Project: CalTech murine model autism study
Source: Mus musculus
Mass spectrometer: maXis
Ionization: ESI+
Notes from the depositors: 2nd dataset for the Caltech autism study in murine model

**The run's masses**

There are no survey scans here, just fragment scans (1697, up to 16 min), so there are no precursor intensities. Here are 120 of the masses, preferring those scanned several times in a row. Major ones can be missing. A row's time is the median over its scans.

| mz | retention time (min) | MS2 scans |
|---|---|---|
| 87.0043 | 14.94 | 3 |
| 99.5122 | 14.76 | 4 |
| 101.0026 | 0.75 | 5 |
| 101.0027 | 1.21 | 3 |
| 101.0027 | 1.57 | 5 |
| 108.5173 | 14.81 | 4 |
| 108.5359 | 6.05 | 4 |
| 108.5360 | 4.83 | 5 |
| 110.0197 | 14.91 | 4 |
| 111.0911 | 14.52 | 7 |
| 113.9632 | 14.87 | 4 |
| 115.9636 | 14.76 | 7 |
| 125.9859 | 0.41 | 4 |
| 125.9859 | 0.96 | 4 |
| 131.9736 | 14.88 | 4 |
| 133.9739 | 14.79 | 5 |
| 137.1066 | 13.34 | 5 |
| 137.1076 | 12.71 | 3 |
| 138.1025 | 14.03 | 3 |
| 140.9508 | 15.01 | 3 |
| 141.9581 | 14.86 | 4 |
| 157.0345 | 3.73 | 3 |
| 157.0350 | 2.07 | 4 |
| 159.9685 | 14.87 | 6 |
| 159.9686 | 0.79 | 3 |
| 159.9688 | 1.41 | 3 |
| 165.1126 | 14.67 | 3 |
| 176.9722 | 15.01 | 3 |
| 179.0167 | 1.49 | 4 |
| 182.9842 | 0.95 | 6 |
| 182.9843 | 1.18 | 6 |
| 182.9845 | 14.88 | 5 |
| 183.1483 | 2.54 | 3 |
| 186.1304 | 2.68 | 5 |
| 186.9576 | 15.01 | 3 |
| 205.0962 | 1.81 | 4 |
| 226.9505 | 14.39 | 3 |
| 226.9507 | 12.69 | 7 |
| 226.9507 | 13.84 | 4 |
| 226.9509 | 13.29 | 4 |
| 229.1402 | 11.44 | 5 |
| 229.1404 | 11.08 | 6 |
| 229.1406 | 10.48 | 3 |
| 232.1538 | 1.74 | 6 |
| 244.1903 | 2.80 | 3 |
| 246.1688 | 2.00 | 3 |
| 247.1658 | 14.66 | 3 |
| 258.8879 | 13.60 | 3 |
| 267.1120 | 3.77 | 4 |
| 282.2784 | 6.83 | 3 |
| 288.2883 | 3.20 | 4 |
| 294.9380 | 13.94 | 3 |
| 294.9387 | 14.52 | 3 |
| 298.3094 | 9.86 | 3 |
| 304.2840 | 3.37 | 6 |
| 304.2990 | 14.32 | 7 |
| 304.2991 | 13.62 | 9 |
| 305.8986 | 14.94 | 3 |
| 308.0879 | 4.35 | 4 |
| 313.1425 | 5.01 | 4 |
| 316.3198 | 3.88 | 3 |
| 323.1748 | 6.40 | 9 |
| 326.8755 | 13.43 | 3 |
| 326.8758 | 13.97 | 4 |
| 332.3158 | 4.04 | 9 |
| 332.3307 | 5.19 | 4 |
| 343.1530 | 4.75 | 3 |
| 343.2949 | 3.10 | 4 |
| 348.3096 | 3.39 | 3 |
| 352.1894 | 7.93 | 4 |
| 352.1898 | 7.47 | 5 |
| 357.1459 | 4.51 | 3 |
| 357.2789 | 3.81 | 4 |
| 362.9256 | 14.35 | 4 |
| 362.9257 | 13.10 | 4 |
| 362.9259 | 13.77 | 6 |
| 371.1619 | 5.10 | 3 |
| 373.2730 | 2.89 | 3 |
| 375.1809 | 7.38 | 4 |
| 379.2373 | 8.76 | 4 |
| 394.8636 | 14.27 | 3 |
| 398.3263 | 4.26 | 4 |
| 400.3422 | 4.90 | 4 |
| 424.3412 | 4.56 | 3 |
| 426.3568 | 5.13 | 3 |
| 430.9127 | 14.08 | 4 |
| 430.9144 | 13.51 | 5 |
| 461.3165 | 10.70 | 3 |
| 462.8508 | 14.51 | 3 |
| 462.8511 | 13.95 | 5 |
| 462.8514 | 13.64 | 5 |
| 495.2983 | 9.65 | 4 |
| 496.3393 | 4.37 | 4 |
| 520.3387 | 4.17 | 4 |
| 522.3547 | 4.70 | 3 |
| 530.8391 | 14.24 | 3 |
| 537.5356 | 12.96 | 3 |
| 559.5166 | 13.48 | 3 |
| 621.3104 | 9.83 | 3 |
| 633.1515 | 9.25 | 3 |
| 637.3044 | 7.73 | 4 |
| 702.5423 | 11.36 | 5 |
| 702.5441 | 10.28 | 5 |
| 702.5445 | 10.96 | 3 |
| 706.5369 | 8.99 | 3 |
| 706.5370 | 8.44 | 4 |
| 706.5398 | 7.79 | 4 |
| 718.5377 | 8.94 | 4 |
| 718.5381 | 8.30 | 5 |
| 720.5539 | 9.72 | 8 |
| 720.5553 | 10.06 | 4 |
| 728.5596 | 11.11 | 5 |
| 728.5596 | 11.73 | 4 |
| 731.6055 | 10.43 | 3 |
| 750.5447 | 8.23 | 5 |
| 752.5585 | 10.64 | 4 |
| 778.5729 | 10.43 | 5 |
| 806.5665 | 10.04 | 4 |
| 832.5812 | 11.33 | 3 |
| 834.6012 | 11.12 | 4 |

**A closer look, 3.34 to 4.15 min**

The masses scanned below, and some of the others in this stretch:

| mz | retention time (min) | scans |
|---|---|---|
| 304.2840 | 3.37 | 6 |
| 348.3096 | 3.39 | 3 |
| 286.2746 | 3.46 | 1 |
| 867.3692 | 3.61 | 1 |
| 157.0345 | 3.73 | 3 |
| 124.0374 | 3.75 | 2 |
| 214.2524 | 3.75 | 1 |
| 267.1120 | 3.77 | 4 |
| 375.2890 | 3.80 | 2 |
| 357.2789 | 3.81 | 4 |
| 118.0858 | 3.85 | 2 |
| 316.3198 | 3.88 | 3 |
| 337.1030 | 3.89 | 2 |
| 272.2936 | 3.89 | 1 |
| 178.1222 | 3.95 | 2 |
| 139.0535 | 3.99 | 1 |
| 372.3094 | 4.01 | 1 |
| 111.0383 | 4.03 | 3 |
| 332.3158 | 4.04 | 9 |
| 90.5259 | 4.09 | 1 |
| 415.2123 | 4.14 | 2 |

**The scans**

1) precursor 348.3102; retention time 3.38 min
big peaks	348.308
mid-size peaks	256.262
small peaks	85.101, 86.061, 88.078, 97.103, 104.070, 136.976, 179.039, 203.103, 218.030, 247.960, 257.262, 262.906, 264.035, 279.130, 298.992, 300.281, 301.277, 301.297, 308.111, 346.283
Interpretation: Formula: undetermined. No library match.

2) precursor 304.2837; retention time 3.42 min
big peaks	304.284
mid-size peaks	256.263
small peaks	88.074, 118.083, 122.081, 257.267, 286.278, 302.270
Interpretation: [M+H]+ of C17H37NO3; a weak lead is N,N-bis(2-hydroxyethyl)tridecan-1-amine oxide, CCCCCCCCCCCCC[N+]([O-])(CCO)CCO or something close to it. Class: Organonitrogen compounds.
Candidates for C17H37NO3 [M+H]+, with the chance of each: N,N-bis(2-hydroxyethyl)tridecan-1-amine oxide, CCCCCCCCCCCCC[N+]([O-])(CCO)CCO: 40%; something else: 60%
Assigned peaks: m/z 88.074 C4H10NO+; m/z 122.081 C4H12NO3+; m/z 256.263 C16H34NO+ (CH4O2 lost); m/z 304.284 C17H38NO3+ (precursor)

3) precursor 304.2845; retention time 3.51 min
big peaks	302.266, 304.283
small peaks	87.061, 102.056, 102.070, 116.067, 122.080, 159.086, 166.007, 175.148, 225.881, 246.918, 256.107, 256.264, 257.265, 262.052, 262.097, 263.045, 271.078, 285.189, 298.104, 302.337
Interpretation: Ion formula probably C17H38NO3+.

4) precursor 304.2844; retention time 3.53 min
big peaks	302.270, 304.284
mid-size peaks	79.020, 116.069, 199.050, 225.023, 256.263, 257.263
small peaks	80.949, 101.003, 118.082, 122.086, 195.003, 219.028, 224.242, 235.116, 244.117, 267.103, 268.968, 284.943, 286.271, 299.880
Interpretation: Composition C17H38NO3+; not identified further.

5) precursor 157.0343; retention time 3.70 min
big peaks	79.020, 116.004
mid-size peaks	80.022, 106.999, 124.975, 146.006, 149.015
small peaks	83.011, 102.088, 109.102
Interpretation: Ion formula probably C4H13O2S2+. A better scan would help confirm this.
Assigned peaks: m/z 79.020 C2H7OS+ (C2H6OS lost); m/z 106.999 C3H7S2+

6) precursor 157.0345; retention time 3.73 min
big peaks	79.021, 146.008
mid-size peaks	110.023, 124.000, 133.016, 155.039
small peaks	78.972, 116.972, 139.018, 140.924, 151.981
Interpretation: Composition C4H13O2S2+; not identified further. A better scan would help confirm this.
Assigned peaks: m/z 79.021 C2H7OS+ (C2H6OS lost)

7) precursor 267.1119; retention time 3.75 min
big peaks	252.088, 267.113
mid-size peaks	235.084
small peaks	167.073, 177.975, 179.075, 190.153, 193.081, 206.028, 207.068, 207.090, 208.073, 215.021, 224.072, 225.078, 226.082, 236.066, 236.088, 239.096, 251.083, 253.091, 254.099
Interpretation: Reads as metal adduct ion.

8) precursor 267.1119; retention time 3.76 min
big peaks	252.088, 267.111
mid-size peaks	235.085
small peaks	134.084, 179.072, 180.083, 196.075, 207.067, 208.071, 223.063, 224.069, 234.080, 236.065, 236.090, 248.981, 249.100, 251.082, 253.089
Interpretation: Reads as metal adduct ion.

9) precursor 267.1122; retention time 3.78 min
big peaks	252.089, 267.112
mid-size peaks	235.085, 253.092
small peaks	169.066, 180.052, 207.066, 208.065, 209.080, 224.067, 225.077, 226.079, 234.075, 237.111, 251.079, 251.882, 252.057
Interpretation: Reads as metal adduct ion.

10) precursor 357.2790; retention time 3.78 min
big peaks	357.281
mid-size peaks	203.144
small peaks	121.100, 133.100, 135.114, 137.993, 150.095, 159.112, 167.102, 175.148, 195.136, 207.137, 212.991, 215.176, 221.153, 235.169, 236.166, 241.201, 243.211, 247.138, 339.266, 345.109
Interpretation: Composition C24H37O2+; not identified further.

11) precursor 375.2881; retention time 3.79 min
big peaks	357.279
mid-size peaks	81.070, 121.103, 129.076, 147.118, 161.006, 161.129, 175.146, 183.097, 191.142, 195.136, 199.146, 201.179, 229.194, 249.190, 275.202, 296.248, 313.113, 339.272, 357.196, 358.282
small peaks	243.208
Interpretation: Composition C24H39O3+; not identified further.
Assigned peaks: m/z 81.070 C6H9+; m/z 147.118 C11H15+; m/z 175.146 C13H19+; m/z 191.142 C13H19O+; m/z 195.136 C12H19O2+; m/z 199.146 C15H19+; m/z 229.194 C17H25+; m/z 275.202 C18H27O2+; m/z 357.279 C24H37O2+ (H2O lost)

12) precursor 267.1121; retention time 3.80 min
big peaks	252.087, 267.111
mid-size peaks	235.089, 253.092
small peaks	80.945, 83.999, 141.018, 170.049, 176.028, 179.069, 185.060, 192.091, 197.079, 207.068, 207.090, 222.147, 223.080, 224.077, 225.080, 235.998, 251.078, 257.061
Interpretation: Ion C16H15N2O2+, likely [M+H]+ of C16H14N2O2; structure open.
Assigned peaks: m/z 185.060 C12H9O2+ (C4H6N2 lost); m/z 207.090 C14H11N2+ (C2H4O2 lost); m/z 267.111 C16H15N2O2+ (precursor)

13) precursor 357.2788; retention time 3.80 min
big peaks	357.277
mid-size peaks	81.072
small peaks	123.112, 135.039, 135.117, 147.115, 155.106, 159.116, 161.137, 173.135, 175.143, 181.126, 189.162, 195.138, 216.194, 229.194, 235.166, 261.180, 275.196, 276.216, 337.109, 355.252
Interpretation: Ion formula probably C24H37O2+.

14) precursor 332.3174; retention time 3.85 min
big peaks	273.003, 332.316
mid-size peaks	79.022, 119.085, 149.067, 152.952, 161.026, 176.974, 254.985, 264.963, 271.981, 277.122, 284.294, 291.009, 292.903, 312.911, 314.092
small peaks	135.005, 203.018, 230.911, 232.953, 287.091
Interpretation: Ion formula probably C19H42NO3+. A better scan would help confirm this. Some main peaks are unassigned, so the spectrum may be mixed.

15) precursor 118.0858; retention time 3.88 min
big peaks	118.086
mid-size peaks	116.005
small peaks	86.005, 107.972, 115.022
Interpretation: Ion formula probably C5H12NO2+.

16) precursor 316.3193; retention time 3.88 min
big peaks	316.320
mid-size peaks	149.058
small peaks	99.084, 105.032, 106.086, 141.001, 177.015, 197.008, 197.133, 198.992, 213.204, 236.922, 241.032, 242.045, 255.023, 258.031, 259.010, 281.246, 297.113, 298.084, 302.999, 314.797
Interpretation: Ion formula probably C19H42NO2+. A better scan would help confirm this.

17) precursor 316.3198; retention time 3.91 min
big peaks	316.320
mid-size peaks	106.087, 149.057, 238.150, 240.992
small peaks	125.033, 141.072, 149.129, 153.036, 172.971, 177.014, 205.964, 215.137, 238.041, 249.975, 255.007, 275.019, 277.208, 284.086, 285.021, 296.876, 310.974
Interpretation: Ion formula probably C19H42NO2+. A better scan would help confirm this.

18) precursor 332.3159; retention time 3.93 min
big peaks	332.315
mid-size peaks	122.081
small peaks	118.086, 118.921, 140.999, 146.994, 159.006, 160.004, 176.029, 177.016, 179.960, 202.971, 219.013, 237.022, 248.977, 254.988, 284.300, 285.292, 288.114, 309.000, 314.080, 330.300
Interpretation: Ion formula probably C19H42NO3+. A better scan would help confirm this.

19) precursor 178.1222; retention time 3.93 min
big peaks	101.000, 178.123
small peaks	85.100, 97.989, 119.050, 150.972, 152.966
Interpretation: Ion formula probably C11H16NO+. A better scan would help confirm this.

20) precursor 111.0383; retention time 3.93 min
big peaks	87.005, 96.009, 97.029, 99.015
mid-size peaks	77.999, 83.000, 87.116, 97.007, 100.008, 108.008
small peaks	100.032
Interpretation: Formula: undetermined. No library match.

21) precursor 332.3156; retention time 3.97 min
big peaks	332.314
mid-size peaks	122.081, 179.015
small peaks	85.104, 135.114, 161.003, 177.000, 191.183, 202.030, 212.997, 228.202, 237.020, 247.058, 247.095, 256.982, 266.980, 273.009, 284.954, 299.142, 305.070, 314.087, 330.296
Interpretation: Ion formula probably C19H42NO3+.

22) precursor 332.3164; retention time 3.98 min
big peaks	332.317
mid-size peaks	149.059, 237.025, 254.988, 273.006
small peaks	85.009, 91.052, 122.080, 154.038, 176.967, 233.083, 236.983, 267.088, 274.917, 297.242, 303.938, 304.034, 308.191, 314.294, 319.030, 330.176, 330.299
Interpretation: Ion formula probably C19H42NO3+. A better scan would help confirm this.

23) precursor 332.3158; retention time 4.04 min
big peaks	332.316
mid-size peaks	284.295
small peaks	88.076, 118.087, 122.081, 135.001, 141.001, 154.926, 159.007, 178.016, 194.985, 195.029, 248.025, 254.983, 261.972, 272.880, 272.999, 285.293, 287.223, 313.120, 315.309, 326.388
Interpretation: Ion formula probably C19H42NO3+.
Assigned peaks: m/z 88.076 C4H10NO+; m/z 122.081 C4H12NO3+; m/z 284.295 C18H38NO+ (CH4O2 lost); m/z 332.316 C19H42NO3+ (precursor)

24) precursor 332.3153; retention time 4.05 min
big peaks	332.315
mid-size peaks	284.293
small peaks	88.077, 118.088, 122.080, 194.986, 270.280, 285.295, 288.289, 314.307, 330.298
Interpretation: Ion C19H42NO3+, likely [M+H]+ of C19H41NO3; structure open.
Candidates for C19H41NO3 [M+H]+, with the chance of each: CCCCCCCCCCCCCCC[N+]([O-])(CCO)CCO (in silico): 20%; something else: 80%
Assigned peaks: m/z 88.077 C4H10NO+; m/z 122.080 C4H12NO3+; m/z 270.280 C17H36NO+ (C2H6O2 lost); m/z 284.293 C18H38NO+ (CH4O2 lost); m/z 288.289 C17H38NO2+ (C2H4O lost); m/z 314.307 C19H40NO2+ (H2O lost); m/z 332.315 C19H42NO3+ (precursor)

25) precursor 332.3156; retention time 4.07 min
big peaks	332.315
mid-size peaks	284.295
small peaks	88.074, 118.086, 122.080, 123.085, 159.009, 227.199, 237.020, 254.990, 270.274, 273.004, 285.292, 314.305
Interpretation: Ion C19H42NO3+, likely [M+H]+ of C19H41NO3; structure open.
Candidates for C19H41NO3 [M+H]+, with the chance of each: CCCCCCCCCCCCCCC[N+]([O-])(CCO)CCO (in silico): 20%; something else: 80%
Assigned peaks: m/z 118.086 C5H12NO2+; m/z 122.080 C4H12NO3+; m/z 284.295 C18H38NO+ (CH4O2 lost); m/z 314.305 C19H40NO2+ (H2O lost); m/z 332.315 C19H42NO3+ (precursor)

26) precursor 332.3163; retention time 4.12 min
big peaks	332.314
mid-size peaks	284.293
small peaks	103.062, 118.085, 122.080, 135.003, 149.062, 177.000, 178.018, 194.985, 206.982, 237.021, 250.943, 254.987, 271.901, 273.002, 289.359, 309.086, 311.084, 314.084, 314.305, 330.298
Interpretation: Ion formula probably C19H42NO3+.
Assigned peaks: m/z 118.085 C5H12NO2+; m/z 122.080 C4H12NO3+; m/z 284.293 C18H38NO+ (CH4O2 lost); m/z 314.305 C19H40NO2+ (H2O lost); m/z 332.314 C19H42NO3+ (precursor)

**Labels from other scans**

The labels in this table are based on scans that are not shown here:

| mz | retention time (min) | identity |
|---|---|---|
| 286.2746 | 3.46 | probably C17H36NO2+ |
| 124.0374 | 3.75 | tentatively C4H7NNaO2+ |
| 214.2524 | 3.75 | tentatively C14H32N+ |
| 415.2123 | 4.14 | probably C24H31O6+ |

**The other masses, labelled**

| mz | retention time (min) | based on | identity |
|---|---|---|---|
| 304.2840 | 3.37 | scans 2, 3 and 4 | tentatively N,N-bis(2-hydroxyethyl)tridecan-1-amine oxide or an isomer, C17H37NO3 [M+H]+, usually a lab contaminant |
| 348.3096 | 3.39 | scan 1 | unlabelled |
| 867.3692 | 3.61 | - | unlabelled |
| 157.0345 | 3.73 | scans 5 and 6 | tentatively C4H13O2S2+ |
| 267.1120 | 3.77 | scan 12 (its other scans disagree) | probably C16H14N2O2 [M+H]+ |
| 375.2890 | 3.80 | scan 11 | C24H39O3+ |
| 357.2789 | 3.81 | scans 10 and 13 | probably C24H37O2+ |
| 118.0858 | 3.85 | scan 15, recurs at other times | tentatively C5H12NO2+ (perhaps background, or a peak's tail) |
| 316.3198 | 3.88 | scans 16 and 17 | tentatively C19H42NO2+ |
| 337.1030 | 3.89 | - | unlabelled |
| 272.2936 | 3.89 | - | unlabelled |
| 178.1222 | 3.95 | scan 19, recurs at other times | tentatively C11H16NO+ (perhaps background, or a peak's tail) |
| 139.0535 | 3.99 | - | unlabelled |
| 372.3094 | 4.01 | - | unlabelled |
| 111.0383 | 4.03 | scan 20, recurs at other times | unlabelled (perhaps background, or a peak's tail) |
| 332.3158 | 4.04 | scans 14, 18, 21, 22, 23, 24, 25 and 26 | probably C19H41NO3 [M+H]+ |
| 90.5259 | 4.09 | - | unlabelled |